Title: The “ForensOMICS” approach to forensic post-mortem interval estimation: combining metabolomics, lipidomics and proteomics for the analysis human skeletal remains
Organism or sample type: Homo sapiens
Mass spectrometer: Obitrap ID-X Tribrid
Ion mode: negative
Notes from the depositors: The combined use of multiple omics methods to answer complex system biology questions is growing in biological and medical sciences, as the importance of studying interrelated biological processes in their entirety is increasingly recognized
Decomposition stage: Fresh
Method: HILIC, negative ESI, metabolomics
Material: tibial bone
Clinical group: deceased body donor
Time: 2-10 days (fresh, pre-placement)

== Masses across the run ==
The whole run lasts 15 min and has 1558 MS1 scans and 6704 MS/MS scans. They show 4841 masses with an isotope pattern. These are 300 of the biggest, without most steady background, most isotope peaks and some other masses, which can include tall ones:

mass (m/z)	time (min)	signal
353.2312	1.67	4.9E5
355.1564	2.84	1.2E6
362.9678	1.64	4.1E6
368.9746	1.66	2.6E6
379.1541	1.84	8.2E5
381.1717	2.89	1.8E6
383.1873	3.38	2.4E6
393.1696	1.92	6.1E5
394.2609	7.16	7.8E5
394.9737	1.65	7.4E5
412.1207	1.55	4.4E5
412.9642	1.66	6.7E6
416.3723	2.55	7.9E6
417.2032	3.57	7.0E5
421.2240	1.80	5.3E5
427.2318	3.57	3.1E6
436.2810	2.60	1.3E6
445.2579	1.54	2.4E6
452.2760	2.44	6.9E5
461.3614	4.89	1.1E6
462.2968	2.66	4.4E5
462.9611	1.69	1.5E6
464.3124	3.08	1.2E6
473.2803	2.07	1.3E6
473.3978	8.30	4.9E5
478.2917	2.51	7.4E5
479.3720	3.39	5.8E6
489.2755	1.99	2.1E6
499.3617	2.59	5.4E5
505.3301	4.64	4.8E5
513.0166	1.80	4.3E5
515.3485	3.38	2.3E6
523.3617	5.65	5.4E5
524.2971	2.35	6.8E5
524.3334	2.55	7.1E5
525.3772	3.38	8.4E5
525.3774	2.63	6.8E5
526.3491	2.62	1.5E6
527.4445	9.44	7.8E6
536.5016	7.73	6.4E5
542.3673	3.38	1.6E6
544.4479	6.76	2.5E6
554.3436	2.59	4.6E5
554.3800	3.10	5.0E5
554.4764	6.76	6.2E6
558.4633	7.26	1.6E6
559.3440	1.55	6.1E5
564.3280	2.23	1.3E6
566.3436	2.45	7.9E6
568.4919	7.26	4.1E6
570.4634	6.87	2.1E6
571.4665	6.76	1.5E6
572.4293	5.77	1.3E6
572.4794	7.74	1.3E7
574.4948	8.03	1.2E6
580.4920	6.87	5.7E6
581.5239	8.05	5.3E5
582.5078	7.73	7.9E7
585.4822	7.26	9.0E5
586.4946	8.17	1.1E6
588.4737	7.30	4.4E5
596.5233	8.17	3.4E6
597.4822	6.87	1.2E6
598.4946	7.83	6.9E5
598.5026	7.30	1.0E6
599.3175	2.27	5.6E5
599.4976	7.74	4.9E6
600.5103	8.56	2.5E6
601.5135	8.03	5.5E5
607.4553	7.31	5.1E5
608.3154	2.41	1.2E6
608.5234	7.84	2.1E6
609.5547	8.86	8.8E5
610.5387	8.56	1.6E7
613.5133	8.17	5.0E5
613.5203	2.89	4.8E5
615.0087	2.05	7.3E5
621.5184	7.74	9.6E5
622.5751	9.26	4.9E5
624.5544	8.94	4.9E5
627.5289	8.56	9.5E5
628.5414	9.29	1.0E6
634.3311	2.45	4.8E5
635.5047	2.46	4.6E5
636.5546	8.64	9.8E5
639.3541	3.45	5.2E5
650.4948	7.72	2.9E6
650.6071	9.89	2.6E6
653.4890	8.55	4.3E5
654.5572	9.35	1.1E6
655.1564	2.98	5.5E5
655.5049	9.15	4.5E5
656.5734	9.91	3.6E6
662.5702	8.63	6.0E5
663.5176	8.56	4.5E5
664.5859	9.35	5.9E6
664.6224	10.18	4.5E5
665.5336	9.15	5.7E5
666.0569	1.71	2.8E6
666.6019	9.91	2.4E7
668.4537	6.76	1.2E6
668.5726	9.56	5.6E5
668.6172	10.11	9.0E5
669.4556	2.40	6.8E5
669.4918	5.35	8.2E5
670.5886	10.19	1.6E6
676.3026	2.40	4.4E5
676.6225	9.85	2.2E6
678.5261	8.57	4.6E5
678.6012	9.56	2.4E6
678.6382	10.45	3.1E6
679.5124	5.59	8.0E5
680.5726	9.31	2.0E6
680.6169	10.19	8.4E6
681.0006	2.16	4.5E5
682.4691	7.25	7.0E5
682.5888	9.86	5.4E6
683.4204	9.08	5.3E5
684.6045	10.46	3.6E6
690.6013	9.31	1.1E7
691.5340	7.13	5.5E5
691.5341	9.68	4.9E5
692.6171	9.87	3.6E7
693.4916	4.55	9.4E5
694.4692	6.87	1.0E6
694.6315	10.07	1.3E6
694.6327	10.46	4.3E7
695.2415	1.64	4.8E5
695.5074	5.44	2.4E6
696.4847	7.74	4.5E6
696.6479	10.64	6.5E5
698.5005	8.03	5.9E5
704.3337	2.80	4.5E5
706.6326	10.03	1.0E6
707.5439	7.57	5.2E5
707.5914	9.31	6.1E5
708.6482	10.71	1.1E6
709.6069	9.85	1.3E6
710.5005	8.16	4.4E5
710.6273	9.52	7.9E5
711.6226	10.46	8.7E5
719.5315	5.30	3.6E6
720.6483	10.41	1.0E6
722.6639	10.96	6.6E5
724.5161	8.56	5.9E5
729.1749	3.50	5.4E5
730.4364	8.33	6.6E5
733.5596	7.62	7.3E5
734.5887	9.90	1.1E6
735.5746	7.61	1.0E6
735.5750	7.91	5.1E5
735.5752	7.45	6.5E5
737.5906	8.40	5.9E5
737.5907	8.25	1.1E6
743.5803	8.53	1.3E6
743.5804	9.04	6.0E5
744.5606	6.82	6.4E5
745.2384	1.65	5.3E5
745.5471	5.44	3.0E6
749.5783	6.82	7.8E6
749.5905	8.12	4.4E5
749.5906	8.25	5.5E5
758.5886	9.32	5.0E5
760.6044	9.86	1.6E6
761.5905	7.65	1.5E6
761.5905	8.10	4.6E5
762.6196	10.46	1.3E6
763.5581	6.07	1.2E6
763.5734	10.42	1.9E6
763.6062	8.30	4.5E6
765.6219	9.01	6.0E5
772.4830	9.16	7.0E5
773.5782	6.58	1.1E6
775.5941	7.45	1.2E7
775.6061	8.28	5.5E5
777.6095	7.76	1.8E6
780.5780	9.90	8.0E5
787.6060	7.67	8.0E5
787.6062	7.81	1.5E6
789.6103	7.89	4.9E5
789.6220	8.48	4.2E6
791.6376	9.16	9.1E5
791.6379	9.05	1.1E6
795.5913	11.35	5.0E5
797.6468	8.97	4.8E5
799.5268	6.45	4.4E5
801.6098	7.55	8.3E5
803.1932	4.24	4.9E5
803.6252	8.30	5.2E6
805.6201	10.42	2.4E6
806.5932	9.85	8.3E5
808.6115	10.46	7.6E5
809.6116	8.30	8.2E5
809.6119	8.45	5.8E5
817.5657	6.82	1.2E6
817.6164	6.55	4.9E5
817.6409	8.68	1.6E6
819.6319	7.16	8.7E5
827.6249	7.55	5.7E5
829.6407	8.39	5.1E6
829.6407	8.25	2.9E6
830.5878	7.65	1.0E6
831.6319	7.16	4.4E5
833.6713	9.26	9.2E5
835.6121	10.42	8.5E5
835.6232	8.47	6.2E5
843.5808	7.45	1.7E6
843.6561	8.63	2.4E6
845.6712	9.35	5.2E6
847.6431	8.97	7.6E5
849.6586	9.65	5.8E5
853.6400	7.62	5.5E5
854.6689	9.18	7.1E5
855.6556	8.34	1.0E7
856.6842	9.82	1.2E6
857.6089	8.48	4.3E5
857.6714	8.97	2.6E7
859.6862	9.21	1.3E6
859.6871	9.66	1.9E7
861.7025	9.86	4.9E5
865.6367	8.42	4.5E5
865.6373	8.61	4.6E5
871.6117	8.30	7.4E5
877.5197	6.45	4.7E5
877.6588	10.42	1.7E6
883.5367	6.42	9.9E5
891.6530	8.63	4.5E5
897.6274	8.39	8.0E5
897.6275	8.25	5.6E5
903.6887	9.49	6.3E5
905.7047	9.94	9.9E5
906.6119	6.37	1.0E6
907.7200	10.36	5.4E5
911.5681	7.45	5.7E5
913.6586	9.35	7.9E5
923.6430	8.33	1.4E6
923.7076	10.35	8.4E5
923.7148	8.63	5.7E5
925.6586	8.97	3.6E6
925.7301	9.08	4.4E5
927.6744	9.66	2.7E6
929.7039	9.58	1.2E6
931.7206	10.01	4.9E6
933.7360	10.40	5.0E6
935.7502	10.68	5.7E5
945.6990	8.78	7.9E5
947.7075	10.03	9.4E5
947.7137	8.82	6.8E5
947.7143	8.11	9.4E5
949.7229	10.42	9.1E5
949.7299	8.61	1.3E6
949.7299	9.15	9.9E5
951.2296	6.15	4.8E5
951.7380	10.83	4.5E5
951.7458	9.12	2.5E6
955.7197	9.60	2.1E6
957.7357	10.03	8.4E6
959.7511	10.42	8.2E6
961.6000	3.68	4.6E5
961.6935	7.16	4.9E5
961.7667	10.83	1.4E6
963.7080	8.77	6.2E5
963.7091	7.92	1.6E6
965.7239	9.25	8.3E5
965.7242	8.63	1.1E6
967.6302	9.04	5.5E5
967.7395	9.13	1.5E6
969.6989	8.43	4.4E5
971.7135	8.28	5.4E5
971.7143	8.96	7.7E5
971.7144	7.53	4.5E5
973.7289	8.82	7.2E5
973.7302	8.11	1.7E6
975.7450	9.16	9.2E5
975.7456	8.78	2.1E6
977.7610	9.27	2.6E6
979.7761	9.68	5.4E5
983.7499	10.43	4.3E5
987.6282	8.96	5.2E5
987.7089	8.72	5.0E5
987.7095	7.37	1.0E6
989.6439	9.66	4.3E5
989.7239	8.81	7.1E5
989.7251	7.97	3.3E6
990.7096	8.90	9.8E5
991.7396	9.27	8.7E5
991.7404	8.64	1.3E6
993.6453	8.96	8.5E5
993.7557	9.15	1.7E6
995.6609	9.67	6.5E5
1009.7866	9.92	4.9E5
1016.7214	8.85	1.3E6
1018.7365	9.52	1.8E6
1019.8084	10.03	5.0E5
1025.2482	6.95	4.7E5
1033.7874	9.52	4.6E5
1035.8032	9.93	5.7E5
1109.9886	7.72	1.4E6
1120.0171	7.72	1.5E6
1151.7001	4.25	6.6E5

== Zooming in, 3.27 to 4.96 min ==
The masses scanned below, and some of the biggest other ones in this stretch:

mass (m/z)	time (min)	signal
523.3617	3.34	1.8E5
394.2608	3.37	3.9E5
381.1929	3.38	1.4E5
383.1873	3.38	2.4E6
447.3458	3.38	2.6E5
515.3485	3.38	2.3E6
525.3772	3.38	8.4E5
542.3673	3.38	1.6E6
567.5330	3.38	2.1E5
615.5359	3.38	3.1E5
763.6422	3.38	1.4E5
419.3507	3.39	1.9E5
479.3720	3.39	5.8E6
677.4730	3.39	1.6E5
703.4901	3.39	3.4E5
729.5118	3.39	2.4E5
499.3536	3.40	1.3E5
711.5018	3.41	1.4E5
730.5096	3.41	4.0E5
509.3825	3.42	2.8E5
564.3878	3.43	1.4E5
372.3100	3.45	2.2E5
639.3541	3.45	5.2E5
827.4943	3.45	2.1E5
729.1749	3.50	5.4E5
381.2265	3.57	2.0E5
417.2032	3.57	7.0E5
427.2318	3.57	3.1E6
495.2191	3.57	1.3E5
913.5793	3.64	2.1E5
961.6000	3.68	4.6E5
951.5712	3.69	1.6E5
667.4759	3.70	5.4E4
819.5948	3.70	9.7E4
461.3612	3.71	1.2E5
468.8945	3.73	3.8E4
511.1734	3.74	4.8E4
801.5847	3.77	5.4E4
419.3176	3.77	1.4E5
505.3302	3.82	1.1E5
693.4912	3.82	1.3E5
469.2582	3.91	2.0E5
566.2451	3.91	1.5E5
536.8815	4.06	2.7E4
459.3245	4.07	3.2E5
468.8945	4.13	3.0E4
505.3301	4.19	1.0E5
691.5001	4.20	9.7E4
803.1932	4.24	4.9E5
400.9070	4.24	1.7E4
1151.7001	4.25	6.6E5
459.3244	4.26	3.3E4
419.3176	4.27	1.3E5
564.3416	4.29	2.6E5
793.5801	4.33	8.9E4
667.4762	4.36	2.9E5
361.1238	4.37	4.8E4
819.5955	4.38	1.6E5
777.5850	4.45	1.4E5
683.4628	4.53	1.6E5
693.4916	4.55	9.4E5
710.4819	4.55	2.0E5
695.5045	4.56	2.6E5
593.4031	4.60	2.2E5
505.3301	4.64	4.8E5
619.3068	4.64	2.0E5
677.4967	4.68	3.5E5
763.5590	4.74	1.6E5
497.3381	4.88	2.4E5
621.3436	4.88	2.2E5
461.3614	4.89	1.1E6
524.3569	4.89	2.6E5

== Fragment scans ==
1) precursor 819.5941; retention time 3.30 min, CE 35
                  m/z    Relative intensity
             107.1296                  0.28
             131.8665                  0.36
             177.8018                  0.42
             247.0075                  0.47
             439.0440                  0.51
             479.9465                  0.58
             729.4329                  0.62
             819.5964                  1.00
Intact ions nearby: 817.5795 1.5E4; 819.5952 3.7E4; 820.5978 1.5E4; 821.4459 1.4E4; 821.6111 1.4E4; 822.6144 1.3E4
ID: Ion formula C48H83O10-; adduct and structure open. This scan alone may not settle the call. Much of the strong signal is not assigned to this ion.

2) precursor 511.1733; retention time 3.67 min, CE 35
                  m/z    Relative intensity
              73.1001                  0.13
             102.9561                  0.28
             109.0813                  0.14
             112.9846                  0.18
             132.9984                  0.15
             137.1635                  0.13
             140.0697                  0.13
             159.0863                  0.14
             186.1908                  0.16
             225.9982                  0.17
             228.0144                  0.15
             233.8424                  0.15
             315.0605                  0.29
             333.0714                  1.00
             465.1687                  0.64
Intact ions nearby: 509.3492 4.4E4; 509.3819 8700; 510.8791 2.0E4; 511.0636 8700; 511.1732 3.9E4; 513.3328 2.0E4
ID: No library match. Candidate ion formulas, none certain: C27H31N2O4S2-, score 0.34. Mass differences fit CH2O2 to 465.1687.

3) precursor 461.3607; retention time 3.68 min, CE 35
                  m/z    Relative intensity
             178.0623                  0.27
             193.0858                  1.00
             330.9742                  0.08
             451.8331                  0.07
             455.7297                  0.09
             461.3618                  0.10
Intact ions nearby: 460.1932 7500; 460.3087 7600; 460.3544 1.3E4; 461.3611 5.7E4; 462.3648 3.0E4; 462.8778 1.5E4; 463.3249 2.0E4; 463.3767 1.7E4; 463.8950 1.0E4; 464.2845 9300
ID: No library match. Candidate ion formulas, none certain: C29H49O4-, score 0.36.

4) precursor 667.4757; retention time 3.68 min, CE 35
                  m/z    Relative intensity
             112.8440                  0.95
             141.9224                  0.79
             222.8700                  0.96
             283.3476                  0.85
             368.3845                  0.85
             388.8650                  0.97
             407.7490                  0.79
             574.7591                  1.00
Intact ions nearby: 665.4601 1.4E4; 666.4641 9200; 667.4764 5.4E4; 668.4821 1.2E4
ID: Best ion formula, uncertain: C36H66F3O7-. Another ion of the same compound would help confirm this. Much of the strong signal is not assigned to this ion.

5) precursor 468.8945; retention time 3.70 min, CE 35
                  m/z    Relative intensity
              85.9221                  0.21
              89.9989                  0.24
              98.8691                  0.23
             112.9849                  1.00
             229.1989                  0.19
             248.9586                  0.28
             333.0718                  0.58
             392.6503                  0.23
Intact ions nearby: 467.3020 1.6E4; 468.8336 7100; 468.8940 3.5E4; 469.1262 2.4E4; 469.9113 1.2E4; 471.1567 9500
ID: Reads as inorganic or metal-containing ion. Confidence 0.65.

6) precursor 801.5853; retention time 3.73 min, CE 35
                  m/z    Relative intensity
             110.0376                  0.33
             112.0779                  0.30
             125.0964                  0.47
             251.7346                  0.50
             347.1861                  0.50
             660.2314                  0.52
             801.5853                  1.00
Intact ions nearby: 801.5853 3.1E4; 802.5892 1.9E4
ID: Best ion formula, uncertain: C48H81O9-. This scan alone may not settle the call.

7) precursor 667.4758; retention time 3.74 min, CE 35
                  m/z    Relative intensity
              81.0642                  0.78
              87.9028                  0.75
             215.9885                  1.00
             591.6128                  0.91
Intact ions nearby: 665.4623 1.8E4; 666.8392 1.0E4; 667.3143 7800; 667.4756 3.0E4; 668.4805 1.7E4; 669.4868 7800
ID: Best ion formula, uncertain: C36H66F3O7-. Another ion of the same compound would help confirm this. Much of the strong signal is not assigned to this ion.

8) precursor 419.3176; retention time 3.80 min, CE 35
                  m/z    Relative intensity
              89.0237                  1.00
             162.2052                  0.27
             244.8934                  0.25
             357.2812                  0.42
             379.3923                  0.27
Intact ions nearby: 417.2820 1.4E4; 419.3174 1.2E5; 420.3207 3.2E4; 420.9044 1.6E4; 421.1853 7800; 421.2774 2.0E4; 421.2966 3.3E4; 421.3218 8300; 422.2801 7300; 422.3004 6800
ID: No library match. Candidate ion formulas, none certain: C26H43O4-, score 0.33.

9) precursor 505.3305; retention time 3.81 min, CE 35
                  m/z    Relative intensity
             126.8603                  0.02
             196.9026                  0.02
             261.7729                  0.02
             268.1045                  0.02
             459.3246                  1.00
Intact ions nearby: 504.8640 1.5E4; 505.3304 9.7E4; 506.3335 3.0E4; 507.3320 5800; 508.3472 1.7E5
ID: Best ion formula, uncertain: C33H45O4-. Confidence 0.53.
Peak assignments: 459.3246 C32H43O2-

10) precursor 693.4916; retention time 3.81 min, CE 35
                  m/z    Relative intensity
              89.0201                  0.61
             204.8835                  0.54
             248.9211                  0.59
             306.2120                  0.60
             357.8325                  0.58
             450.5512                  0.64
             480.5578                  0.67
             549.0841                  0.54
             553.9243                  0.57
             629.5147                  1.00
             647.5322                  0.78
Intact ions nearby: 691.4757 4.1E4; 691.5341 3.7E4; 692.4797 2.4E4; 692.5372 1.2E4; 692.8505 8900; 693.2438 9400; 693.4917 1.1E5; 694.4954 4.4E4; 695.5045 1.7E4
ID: Best ion formula, uncertain: C38H68F3O7-. Another ion of the same compound would help confirm this. Much of the strong signal is not assigned to this ion.

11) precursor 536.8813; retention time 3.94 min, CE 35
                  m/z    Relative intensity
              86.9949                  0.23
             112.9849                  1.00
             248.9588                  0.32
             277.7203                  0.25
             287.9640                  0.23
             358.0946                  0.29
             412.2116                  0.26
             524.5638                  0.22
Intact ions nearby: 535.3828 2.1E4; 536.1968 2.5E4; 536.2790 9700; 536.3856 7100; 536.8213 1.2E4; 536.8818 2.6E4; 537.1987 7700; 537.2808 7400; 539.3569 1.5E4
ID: Reads as inorganic or metal-containing ion. Confidence 0.65. The spectrum may be mixed.

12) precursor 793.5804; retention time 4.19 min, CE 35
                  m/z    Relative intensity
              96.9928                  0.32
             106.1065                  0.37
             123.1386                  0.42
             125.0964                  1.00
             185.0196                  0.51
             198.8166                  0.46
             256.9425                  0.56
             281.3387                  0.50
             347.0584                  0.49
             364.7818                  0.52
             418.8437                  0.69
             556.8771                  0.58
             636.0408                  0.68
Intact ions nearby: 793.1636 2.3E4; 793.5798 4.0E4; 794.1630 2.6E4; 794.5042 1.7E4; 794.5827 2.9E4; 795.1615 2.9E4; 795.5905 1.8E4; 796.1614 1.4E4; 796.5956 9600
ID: Ion formula C46H81O10-; adduct and structure open. This scan alone may not settle the call. Much of the strong signal is not assigned to this ion. The spectrum may be mixed.

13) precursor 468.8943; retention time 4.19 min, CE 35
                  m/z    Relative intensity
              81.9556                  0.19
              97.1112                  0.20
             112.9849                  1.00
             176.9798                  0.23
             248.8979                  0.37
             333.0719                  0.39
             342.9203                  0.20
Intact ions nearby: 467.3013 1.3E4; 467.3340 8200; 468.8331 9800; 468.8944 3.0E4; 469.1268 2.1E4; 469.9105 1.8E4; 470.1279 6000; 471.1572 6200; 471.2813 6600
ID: Reads as inorganic or metal-containing ion. Confidence 0.65. The spectrum may be mixed.

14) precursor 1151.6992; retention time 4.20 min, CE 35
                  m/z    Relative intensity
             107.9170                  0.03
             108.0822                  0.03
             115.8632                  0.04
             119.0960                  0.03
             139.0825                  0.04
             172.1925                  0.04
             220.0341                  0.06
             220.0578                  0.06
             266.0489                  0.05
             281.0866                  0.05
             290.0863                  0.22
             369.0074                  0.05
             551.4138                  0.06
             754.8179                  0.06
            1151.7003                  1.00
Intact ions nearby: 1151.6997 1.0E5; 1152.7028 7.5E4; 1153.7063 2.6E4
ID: Best ion formula, uncertain: C57H103N2O21-. This scan alone may not settle the call. Confidence 0.73.
Peak assignments: 108.0822 C7H10N-; 266.0489 C8H12NO9-; 281.0866 C10H17O9-; 290.0863 C11H16NO8-; 1151.7003 precursor
Possible structures for C57H104N2O21 [M-H]- (probability): GM3 d18:1/16:0, CCCCCCCCCCCCCC=CC(O)C(COC1OC(CO)C(OC2OC(CO)C(O)C(OC3(C(=O)O)CC(O)C(NC(C)=O)C(C(O)C(O)CO)O3)C2O)C(O)C1O)NC(=O)CCCCCCCCCCCCCCC (0.24); GM3 d20:1/14:0, CCCCCCCCCCCCCCCC=CC(O)C(COC1OC(CO)C(OC2OC(CO)C(O)C(OC3(C(=O)O)CC(O)C(NC(C)=O)C(C(O)C(O)CO)O3)C2O)C(O)C1O)NC(=O)CCCCCCCCCCCCC (0.05); GM3 d20:0/14:1, CCCCC=CCCCCCCCC(=O)NC(COC1OC(CO)C(OC2OC(CO)C(O)C(OC3(C(=O)O)CC(O)C(NC(C)=O)C(C(O)C(O)CO)O3)C2O)C(O)C1O)C(O)CCCCCCCCCCCCCCCCC (0.03); other (0.68)

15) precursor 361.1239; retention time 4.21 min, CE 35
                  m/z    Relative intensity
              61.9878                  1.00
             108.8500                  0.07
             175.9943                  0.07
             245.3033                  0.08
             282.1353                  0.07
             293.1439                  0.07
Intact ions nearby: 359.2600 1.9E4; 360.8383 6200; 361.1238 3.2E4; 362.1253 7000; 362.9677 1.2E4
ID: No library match. Candidate ion formulas, none certain: C14H21N2O9-, score 0.22.

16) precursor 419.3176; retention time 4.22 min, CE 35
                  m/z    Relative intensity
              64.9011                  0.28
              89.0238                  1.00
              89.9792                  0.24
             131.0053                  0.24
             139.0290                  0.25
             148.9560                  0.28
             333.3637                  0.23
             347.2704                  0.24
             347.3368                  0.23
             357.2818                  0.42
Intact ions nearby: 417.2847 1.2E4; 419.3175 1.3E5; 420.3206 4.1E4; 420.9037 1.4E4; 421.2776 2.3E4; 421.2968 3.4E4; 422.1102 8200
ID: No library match. Candidate ion formulas, none certain: C26H43O4-, score 0.30.

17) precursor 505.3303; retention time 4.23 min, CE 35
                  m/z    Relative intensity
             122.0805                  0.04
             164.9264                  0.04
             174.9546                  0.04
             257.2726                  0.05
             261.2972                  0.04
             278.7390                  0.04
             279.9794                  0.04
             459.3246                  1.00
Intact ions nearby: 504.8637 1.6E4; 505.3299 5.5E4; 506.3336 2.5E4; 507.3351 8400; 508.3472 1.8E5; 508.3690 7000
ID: Best ion formula, uncertain: C33H45O4-. This scan alone may not settle the call. Confidence 0.89.
Peak assignments: 459.3246 C32H43O2-

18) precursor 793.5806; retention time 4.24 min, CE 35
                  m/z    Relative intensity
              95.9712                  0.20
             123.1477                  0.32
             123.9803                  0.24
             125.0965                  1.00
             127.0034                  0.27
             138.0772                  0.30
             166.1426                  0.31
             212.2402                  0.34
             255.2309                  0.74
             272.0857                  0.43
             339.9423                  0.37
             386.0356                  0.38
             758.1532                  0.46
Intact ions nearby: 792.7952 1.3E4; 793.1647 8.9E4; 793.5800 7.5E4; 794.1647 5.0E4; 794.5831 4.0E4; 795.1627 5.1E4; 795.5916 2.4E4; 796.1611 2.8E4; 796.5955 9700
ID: C46H81O10-; most likely C46H82O10 as [M-H]-. No structure assigned. Confidence 0.82. Likely class: Glycerolipids. This scan alone may not settle the call. The spectrum may be mixed.
Peak assignments: 125.0965 C8H13O-; 127.0034 C5H3O4-; 255.2309 C16H31O2-

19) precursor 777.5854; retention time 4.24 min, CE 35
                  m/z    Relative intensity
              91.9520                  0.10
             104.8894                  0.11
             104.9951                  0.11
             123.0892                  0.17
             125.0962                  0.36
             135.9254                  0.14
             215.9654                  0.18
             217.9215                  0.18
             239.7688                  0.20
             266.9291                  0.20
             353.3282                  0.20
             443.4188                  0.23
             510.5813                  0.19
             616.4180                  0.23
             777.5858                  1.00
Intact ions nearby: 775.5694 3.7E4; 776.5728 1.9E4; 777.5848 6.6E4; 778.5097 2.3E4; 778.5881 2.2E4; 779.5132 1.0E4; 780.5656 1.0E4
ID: Ion formula C46H81O9-; adduct and structure open. This scan alone may not settle the call. Much of the strong signal is not assigned to this ion.

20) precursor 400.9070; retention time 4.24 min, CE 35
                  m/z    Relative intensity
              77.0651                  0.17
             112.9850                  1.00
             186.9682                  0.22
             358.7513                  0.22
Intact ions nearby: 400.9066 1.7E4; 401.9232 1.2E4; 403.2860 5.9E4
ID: Reads as inorganic or metal-containing ion. Confidence 0.65.

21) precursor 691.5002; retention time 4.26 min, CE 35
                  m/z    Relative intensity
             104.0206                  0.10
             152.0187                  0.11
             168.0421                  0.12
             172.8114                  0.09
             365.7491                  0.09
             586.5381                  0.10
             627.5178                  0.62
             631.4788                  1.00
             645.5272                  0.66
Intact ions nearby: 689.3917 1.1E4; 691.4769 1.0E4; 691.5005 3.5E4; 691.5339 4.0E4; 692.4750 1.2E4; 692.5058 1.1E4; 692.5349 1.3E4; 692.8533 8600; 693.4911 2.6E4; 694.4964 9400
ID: Lipid SM 30:1;O2 (C35H71N2O6P, [M+HCOO]-); chains and positions are not fixed. The spectrum may be mixed.

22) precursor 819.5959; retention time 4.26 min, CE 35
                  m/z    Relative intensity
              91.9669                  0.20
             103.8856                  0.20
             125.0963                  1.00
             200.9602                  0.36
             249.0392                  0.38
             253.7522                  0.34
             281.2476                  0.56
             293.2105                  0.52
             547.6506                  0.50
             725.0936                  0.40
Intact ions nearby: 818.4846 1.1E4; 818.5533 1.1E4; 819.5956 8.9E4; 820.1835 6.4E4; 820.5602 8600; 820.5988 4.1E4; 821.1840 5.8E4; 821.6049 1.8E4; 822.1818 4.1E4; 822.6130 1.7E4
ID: Best ion formula, uncertain: C48H83O10-.
Peak assignments: 125.0963 C8H13O-; 249.0392 C12H9O6-; 281.2476 C18H33O2-; 293.2105 C18H29O3-

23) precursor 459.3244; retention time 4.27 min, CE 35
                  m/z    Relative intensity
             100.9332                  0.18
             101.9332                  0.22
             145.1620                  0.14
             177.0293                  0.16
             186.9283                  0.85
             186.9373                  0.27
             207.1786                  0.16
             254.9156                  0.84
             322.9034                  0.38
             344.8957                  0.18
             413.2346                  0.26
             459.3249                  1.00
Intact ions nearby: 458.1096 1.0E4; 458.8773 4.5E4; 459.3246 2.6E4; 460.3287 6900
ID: Best ion formula, uncertain: C32H43O2-. Another ion of the same compound would help confirm this. Much of the strong signal is not assigned to this ion. The spectrum may be mixed.

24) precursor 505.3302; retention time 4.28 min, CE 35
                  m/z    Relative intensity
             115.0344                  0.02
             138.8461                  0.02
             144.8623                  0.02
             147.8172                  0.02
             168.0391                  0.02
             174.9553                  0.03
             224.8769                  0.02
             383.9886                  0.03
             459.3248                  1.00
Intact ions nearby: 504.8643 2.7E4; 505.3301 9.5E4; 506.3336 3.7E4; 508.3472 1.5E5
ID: Ion formula C33H45O4-; adduct and structure open. This scan alone may not settle the call. Confidence 0.90.
Peak assignments: 459.3248 C32H43O2-

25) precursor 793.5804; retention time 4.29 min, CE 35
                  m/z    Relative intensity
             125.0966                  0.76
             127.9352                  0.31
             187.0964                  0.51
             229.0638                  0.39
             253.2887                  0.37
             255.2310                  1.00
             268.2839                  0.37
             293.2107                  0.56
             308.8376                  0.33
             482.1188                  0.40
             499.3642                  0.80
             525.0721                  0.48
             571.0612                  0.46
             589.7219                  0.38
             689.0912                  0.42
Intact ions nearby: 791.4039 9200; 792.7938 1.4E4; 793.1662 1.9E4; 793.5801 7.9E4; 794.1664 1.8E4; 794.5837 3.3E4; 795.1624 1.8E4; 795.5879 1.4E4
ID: C46H81O10-; most likely C46H82O10 as [M-H]-. No structure assigned. Confidence 0.82. Likely class: Glycerolipids. This scan alone may not settle the call.
Peak assignments: 125.0966 C8H13O-; 187.0964 C9H15O4-; 229.0638 C17H9O-; 253.2887 C18H37-; 255.2310 C16H31O2-; 293.2107 C18H29O3-; 499.3642 C28H51O7-

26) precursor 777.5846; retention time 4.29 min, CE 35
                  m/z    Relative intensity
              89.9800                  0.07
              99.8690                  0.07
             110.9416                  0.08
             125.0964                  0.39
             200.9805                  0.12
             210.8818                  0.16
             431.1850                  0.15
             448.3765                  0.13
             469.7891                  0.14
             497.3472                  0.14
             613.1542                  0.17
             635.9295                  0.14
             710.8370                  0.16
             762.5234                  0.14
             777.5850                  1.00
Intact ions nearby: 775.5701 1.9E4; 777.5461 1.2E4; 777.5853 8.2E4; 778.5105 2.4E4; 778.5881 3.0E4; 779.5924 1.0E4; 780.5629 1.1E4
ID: Ion formula C46H81O9-; adduct and structure open. This scan alone may not settle the call.

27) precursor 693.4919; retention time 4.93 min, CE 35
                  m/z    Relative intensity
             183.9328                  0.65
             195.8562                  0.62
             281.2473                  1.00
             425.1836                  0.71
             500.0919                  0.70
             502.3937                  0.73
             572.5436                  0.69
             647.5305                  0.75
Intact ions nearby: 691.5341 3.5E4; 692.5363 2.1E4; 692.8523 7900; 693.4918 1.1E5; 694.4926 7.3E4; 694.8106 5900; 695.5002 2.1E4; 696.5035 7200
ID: Best ion formula, uncertain: C38H68F3O7-. Another ion of the same compound would help confirm this. Much of the strong signal is not assigned to this ion.

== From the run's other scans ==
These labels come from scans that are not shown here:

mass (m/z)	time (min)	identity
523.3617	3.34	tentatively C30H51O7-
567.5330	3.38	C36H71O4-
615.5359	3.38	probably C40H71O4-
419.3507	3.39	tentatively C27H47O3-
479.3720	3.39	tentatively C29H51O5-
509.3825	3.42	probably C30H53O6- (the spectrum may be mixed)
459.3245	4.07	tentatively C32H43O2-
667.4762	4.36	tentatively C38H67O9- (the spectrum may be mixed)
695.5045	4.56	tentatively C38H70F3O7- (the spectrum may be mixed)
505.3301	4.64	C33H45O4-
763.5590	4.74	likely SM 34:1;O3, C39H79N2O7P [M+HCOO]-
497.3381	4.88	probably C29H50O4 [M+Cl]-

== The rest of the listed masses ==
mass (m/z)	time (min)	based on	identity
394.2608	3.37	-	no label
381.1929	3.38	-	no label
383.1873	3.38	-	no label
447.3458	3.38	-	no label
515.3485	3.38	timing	probably [M+Cl]- of the molecule that gives 479.3720 (tentatively C29H52O5)
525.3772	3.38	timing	probably [M+HCOO]- of the molecule that gives 479.3720 (tentatively C29H52O5)
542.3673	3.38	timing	probably [M+NO3]- of the molecule that gives 479.3720 (tentatively C29H52O5)
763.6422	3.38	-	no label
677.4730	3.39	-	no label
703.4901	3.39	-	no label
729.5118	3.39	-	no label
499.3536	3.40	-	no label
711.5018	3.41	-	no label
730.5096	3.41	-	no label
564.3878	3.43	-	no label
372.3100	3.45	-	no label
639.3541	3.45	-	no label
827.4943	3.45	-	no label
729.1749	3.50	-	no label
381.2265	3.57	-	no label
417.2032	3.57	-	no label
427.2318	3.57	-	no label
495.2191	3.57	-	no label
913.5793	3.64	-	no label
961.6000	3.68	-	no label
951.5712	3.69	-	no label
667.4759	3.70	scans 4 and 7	tentatively C36H66F3O7- (the spectrum may be mixed)
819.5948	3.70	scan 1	probably C48H83O10- (the spectrum may be mixed)
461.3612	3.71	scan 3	no label
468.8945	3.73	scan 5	probably an inorganic or metal-containing ion
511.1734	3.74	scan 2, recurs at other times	no label (perhaps background, or a peak's tail)
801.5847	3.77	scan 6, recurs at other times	tentatively C48H81O9- (perhaps background, or a peak's tail)
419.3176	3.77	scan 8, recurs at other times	no label (perhaps background, or a peak's tail)
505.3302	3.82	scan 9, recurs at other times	tentatively C33H45O4- (perhaps background, or a peak's tail)
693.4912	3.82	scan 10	tentatively C38H68F3O7- (the spectrum may be mixed)
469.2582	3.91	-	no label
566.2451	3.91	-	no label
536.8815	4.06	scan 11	probably an inorganic or metal-containing ion
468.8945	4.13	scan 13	probably an inorganic or metal-containing ion
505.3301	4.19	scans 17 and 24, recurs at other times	tentatively C33H45O4- (perhaps background, or a peak's tail)
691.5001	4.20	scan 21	likely SM 30:1;O2, C35H71N2O6P [M+HCOO]- (the spectrum may be mixed)
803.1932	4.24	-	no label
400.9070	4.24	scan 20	probably an inorganic or metal-containing ion
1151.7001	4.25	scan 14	tentatively C57H103N2O21-
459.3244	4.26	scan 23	tentatively C32H43O2- (the spectrum may be mixed)
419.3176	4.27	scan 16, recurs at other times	no label (perhaps background, or a peak's tail)
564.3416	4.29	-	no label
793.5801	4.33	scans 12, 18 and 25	probably C46H82O10 [M-H]- (the spectrum may be mixed)
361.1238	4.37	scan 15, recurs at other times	no label (perhaps background, or a peak's tail)
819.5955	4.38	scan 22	tentatively C48H83O10-
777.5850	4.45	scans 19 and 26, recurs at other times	probably C46H81O9- (the spectrum may be mixed) (perhaps background, or a peak's tail)
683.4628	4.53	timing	probably [M+Cl]- of the molecule that gives 693.4916 (tentatively C37H67F3O5)
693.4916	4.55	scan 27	tentatively C38H68F3O7- (the spectrum may be mixed), which with 683.4628 and 710.4819 fits [M+HCOO]- of C37H67F3O5
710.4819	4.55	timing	probably [M+NO3]- of the molecule that gives 693.4916 (tentatively C37H67F3O5)
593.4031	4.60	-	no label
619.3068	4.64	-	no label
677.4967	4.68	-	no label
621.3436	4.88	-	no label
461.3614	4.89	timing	probably [M-H]- of the molecule that gives 497.3381 (C29H50O4)
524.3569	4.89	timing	probably [M+NO3]- of the molecule that gives 497.3381 (C29H50O4)

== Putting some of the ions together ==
- At 3.39 min, 4 masses probably come from one molecule, C29H52O5: 479.3720 [M-H]-, 525.3772 [M+HCOO]-, 515.3485 [M+Cl]- and 542.3673 [M+NO3]-.
- At 4.55 min, 3 masses probably come from one molecule, C37H67F3O5: 693.4916 [M+HCOO]-, 683.4628 [M+Cl]- and 710.4819 [M+NO3]-.
- At 4.88 min, 3 masses probably come from one molecule, C29H50O4: 497.3381 [M+Cl]-, 461.3614 [M-H]- and 524.3569 [M+NO3]-.